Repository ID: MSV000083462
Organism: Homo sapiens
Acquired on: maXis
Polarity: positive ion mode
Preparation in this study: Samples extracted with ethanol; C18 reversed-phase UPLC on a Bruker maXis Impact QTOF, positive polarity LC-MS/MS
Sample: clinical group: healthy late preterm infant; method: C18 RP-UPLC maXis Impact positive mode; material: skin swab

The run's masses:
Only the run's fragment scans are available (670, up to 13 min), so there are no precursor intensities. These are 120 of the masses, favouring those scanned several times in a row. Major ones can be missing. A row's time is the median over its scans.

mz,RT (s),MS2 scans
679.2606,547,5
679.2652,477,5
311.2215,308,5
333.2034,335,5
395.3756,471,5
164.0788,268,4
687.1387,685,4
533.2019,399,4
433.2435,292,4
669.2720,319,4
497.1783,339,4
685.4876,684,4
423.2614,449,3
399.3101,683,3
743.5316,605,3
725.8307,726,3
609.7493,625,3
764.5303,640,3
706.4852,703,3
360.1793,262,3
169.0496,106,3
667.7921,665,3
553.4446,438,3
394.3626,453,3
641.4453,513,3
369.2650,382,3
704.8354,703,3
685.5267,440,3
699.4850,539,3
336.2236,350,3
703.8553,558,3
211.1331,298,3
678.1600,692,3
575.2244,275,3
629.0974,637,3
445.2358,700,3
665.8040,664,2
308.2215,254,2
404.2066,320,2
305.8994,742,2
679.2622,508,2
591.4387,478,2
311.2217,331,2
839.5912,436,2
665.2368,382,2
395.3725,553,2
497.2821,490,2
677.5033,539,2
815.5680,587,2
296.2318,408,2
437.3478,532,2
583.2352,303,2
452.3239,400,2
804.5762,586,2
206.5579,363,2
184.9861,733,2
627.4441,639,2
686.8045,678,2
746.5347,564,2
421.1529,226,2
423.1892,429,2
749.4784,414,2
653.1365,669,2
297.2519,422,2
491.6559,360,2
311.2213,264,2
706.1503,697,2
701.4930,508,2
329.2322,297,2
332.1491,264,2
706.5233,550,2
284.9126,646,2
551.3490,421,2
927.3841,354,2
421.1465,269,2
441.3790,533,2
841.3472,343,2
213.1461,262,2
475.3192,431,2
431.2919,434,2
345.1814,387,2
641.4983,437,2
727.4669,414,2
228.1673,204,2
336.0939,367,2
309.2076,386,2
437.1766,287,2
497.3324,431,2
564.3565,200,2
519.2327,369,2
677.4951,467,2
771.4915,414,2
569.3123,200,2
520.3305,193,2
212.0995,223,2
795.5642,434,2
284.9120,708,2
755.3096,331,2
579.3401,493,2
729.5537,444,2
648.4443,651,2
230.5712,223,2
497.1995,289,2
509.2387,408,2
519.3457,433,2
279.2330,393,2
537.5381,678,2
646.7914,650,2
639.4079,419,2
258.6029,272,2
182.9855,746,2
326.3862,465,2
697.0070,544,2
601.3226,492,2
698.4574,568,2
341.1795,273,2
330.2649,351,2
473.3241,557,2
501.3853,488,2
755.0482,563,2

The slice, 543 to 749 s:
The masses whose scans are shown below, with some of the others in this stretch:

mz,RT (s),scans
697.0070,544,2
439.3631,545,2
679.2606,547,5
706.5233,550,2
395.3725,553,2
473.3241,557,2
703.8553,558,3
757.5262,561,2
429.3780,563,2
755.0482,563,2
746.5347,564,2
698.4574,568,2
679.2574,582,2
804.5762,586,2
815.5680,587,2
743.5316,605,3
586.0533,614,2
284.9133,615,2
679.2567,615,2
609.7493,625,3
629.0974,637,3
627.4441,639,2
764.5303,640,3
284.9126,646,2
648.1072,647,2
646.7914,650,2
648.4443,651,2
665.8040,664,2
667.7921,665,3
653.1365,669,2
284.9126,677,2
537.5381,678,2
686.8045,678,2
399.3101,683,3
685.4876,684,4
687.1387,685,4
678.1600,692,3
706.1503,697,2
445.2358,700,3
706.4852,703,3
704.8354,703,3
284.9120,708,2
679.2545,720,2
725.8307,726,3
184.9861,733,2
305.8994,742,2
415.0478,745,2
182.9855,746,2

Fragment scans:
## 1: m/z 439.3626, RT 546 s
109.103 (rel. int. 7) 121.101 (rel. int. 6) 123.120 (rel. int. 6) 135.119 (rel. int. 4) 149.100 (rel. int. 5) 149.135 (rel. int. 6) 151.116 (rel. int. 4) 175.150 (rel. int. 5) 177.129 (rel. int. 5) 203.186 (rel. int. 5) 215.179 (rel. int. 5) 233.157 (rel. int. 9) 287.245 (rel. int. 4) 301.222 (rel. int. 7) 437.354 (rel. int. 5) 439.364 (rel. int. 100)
The ion is C30H47O2+. This scan alone may not settle the call.

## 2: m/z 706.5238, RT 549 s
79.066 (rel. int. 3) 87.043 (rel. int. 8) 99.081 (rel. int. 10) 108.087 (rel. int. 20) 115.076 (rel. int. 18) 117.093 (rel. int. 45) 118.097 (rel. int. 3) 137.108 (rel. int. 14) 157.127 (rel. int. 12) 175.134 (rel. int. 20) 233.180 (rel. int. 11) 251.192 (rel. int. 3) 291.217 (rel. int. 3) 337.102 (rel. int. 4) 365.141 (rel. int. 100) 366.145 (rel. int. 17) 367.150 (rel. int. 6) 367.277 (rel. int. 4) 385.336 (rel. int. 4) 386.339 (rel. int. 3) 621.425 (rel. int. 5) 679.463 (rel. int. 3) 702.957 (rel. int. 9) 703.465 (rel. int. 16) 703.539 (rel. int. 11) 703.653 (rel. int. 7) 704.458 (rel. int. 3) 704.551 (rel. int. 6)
Best ion formula, uncertain: C41H73NO6P+. This ion alone may not settle the call.

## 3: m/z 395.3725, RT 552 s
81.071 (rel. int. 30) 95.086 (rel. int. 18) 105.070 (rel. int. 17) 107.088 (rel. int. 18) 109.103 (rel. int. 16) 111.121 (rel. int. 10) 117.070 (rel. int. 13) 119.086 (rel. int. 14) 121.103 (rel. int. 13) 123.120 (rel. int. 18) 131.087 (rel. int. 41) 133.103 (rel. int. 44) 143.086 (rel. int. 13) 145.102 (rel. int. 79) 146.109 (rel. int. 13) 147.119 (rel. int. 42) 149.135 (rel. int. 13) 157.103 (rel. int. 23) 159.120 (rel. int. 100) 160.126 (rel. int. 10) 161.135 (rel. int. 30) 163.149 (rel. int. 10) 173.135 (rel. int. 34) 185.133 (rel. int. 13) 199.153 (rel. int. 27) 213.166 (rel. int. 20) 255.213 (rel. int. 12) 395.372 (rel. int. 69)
Best ion formula, uncertain: C29H47+. This scan alone may not settle the call.
Structure candidates, most likely first:
- Ikshusterol, CCC(CCC(C)C1CCC2C3C(O)C=C4CC(O)CCC4(C)C3CCC12C)C(C)C as [M+H-2H2O]+, p=0.13
- Stigmast-4-ene-3,6-diol, CCC(CCC(C)C1CCC2C3CC(O)C4=CC(O)CCC4(C)C3CCC12C)C(C)C as [M+H-2H2O]+, p=0.03
- CCC(CCC(C)C1CCC2C3C=CC4=CC=CCC4(C)C3CCC12C)C(C)C as [M+H]+, p=0.03
- other, p=0.81
Peaks:
- 395.372: C29H47+ (precursor)
- 255.213: C19H27+ (loss of C10H20)
- 213.166: C16H21+ (loss of C13H26)
- 185.133: C14H17+
- 173.135: C13H17+
- 163.149: C12H19+
- 157.103: C12H13+
- 147.119: C11H15+
- 145.102: C11H13+
- 143.086: C11H11+
- 133.103: C10H13+
- 131.087: C10H11+
- 121.103: C9H13+
- 119.086: C9H11+
- 117.070: C9H9+
- 109.103: C8H13+
- 105.070: C8H9+
- 95.086: C7H11+
- 81.071: C6H9+

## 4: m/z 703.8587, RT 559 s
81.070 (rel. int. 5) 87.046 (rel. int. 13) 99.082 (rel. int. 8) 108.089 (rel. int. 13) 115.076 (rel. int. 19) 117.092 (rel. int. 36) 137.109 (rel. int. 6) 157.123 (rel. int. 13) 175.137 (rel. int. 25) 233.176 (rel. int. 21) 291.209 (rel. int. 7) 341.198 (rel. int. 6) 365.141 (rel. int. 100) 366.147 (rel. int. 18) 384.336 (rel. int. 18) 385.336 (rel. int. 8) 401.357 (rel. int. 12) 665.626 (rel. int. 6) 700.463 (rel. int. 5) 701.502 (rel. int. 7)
Low-mass fragments fit 137.109 C8H13N2+, 87.046 C4H7O2+. No formula scored well. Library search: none.

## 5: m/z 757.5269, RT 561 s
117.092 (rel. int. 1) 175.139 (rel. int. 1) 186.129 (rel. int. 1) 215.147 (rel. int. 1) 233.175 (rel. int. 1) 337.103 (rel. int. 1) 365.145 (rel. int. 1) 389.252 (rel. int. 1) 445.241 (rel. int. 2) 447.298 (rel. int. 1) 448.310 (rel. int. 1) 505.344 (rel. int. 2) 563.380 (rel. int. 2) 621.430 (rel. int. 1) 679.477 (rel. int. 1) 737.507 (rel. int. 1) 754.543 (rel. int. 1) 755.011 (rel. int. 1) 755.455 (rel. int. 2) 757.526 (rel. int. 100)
Best ion formula, uncertain: C42H75N2NaO6P+. This ion alone may not settle the call.
Peaks:
- 757.526: C42H75N2NaO6P+ (precursor)
- 679.477: C36H69N2NaO6P+ (loss of C6H6)
- 445.241: C19H39N2NaO6P+
- 186.129: C13H16N+
- 117.092: C6H13O2+

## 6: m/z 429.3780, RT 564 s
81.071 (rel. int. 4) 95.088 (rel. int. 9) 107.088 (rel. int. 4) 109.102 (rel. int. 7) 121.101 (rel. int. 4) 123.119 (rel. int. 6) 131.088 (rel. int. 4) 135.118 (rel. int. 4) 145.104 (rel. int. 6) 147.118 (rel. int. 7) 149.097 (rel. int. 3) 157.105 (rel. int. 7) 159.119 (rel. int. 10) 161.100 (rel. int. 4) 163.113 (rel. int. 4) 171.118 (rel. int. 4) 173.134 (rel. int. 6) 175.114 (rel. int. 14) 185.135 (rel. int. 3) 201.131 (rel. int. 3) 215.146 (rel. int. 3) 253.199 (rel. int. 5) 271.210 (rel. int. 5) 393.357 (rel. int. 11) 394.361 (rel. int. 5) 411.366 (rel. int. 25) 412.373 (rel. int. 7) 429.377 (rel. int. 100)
Likely formula C29H48O2 ([M+H]+, ion C29H49O2+). Likely class: Steroids and steroid derivatives.
Structure candidates for C29H48O2 [M+H]+, most likely first:
- CCC(CCC(C)C1CCC2C3C(=O)C=C4CC(O)CCC4(C)C3CCC12C)C(C)C, p=0.25
- 6alpha-hydroxystigmast-4-en-3-one, CCC(CCC(C)C1CCC2C3CC(O)C4=CC(=O)CCC4(C)C3CCC12C)C(C)C, p=0.06
- CCC(CCC(C)C1CCC2C3C(C=O)=C4CC(O)CCC4(C)C3CCC12C)C(C)C, p=0.05
- other, p=0.64
Peaks:
- 429.377: C29H49O2+ (precursor)
- 411.366: C29H47O+ (loss of H2O)
- 393.357: C29H45+ (loss of 2 H2O)
- 185.135: C14H17+
- 173.134: C13H17+
- 171.118: C13H15+
- 163.113: C11H15O+
- 159.119: C12H15+
- 149.097: C10H13O+
- 147.118: C11H15+
- 135.118: C10H15+
- 123.119: C9H15+
- 121.101: C9H13+
- 109.102: C8H13+
- 81.071: C6H9+

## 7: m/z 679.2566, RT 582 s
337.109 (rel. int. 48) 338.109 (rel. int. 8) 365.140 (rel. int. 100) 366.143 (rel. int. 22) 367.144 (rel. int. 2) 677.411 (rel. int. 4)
Formula candidates: C31H44NaO15+ 0.10. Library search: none.

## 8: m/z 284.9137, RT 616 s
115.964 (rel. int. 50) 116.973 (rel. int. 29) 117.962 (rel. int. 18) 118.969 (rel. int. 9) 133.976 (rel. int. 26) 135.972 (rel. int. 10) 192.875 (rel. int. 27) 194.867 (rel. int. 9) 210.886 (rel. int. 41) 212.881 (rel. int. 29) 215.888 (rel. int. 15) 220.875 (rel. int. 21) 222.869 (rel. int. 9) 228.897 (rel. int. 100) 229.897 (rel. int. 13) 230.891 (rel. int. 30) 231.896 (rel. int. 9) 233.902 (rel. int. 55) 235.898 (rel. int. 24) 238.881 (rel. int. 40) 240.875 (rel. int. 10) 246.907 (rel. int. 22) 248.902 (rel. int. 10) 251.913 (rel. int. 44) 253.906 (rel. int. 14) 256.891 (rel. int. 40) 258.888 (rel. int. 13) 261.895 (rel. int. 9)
Likely inorganic or metal-containing ion.

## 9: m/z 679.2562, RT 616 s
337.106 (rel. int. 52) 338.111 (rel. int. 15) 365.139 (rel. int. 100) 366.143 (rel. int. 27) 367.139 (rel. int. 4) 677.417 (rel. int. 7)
Formula candidates: C33H43O15+ 0.18. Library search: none.

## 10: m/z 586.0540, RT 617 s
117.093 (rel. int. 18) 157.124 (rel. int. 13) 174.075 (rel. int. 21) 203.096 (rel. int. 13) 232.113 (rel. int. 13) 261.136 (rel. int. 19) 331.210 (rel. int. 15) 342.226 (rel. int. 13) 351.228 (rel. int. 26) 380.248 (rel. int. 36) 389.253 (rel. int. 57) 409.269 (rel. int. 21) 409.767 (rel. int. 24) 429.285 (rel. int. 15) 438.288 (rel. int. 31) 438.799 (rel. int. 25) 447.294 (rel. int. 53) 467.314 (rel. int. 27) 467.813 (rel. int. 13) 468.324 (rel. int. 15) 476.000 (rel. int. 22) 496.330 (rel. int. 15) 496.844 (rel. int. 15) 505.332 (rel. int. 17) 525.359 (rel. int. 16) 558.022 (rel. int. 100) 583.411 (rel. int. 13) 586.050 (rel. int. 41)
Losses from the precursor: C2H4 to 558.022. Low-mass fragments fit 117.093 C6H13O2+. No formula scored well. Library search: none.

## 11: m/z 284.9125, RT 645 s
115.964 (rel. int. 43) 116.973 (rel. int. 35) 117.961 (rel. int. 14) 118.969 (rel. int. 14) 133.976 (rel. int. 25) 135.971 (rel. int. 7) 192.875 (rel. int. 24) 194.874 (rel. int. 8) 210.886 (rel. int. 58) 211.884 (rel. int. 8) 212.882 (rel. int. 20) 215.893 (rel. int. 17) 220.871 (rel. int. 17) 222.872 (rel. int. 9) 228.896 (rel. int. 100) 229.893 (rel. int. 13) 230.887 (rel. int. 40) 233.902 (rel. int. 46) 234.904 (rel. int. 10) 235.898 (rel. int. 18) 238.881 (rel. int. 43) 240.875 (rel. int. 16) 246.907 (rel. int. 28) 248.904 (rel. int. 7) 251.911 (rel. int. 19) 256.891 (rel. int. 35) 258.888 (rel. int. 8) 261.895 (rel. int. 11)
Likely inorganic or metal-containing ion.

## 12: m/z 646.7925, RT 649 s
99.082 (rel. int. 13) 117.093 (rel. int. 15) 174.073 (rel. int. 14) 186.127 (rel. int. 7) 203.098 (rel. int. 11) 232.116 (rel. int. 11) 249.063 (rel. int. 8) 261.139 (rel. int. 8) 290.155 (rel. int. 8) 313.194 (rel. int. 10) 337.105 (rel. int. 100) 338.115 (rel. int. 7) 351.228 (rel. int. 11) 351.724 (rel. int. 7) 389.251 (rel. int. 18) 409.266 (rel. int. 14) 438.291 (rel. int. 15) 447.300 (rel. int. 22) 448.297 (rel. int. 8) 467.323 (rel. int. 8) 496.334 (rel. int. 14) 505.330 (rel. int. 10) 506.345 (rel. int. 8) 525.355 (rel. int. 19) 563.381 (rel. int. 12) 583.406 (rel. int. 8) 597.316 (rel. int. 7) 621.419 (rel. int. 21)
Low-mass fragments fit 117.093 C6H13O2+, 99.082 C6H11O+. No formula scored well. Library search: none.

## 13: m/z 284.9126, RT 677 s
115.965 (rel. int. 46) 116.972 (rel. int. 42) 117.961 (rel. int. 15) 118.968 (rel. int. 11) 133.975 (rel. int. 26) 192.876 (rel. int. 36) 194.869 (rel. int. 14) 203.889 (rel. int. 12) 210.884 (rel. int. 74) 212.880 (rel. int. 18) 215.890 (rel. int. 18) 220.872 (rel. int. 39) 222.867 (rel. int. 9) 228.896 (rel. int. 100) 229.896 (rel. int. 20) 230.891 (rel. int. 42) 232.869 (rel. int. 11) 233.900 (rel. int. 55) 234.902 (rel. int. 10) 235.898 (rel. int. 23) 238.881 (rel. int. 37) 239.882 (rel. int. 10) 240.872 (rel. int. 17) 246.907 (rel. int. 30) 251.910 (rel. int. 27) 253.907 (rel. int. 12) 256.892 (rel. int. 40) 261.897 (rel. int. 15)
Likely inorganic or metal-containing ion.

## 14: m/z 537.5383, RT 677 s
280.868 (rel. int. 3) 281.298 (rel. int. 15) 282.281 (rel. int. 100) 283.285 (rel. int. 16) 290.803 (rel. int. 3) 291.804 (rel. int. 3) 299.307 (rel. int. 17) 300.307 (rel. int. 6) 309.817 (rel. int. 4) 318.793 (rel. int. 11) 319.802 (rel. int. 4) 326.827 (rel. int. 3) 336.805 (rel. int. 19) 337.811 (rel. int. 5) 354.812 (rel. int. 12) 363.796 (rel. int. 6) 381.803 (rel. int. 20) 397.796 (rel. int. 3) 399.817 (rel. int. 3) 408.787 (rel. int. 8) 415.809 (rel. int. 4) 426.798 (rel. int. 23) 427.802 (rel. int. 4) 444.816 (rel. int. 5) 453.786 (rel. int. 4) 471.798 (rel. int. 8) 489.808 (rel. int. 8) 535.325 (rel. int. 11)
[M+H]+ of C34H68N2O2; a weak lead is N-[2-(hexadecanoylamino)ethyl]hexadecanamide, CCCCCCCCCCCCCCCC(=O)NCCNC(=O)CCCCCCCCCCCCCCC or something close to it.
Peaks:
- 299.307: C18H39N2O+
- 282.281: C18H36NO+
- 281.298: C18H37N2+

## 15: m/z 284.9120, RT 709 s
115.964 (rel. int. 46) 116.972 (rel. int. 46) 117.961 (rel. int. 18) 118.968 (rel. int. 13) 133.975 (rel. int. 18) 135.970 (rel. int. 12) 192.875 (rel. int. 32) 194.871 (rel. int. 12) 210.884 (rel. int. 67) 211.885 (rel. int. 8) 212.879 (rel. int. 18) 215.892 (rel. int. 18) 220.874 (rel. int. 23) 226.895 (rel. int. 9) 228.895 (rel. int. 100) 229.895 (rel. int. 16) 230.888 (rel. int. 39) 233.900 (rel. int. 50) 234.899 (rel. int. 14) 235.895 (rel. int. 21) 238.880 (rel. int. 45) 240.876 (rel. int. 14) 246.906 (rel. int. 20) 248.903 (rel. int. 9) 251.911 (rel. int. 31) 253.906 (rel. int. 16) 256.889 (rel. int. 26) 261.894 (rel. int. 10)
Likely inorganic or metal-containing ion.

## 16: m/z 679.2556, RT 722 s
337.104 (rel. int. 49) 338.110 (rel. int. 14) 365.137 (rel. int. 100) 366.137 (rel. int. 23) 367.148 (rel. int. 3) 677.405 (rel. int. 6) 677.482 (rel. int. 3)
Formula candidates: C33H43O15+ 0.14. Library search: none.

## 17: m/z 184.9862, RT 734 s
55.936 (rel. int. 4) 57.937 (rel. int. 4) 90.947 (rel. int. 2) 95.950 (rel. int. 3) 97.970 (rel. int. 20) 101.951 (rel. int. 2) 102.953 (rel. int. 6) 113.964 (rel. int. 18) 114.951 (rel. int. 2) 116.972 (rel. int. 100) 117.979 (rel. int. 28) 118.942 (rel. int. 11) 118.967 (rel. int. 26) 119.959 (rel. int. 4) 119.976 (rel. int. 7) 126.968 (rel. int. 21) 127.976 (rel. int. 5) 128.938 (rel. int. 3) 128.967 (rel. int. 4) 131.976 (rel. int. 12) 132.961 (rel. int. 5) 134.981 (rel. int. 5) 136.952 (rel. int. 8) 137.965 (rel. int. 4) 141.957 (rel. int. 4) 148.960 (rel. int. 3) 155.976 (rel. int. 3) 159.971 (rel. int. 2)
Likely inorganic or metal-containing ion.

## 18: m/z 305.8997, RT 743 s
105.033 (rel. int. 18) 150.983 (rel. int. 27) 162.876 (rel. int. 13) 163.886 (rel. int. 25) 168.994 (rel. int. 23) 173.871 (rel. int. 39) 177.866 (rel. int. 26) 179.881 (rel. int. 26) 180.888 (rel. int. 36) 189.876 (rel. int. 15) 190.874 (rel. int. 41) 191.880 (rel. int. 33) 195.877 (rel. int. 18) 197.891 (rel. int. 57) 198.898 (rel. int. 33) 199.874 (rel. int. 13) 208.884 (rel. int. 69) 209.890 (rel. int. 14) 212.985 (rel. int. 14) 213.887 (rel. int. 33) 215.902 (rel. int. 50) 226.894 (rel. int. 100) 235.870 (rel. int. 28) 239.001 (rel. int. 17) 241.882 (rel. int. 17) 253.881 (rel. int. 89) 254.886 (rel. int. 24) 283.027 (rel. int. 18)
Likely inorganic or metal-containing ion.

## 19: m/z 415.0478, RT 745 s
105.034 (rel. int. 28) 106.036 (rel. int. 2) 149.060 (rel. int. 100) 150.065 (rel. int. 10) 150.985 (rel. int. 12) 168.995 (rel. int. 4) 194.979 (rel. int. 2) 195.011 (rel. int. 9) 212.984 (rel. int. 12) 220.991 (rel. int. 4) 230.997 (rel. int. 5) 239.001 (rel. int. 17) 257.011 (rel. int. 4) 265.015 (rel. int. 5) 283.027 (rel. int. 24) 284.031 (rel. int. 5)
Formula candidates: C15H15N2O10S+ 0.09. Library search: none.

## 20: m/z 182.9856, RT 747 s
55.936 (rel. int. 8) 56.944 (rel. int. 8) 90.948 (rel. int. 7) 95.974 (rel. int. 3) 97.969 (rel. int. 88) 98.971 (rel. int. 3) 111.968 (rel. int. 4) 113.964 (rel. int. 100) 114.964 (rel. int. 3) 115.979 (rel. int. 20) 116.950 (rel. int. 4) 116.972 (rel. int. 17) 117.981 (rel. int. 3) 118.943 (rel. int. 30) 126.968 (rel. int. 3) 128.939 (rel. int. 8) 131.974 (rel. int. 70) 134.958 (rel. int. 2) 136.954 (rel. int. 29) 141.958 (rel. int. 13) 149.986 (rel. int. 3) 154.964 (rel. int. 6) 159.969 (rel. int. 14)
Likely inorganic or metal-containing ion.

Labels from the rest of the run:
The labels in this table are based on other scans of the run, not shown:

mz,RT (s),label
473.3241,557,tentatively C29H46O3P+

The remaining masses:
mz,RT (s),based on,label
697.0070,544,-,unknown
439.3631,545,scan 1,probably C30H47O2+
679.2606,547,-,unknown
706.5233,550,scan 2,tentatively C41H73NO6P+
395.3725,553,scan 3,tentatively C29H47+
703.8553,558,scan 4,unknown
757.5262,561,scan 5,tentatively C42H75N2NaO6P+
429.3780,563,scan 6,probably C29H48O2 [M+H]+
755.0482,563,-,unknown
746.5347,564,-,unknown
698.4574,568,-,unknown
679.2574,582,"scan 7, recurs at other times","unknown (perhaps background, or a peak's tail)"
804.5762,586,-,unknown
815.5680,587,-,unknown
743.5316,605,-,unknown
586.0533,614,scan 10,unknown
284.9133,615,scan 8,probably an inorganic or metal-containing ion
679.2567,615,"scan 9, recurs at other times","unknown (perhaps background, or a peak's tail)"
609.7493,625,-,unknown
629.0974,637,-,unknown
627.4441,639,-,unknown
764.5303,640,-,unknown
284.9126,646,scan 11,probably an inorganic or metal-containing ion
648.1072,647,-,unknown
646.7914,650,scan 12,unknown
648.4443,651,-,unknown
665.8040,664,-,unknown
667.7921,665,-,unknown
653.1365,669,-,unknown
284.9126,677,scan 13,probably an inorganic or metal-containing ion
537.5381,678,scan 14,"tentatively N-[2-(hexadecanoylamino)ethyl]hexadecanamide or an isomer, C34H68N2O2 [M+H]+, usually a lab contaminant"
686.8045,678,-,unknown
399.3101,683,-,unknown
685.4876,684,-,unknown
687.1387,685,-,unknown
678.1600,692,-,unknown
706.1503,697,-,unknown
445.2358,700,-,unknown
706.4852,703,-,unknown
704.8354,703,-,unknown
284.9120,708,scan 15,probably an inorganic or metal-containing ion
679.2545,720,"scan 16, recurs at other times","unknown (perhaps background, or a peak's tail)"
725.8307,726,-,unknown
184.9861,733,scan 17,probably an inorganic or metal-containing ion
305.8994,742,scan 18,probably an inorganic or metal-containing ion
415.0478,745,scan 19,unknown
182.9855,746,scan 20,probably an inorganic or metal-containing ion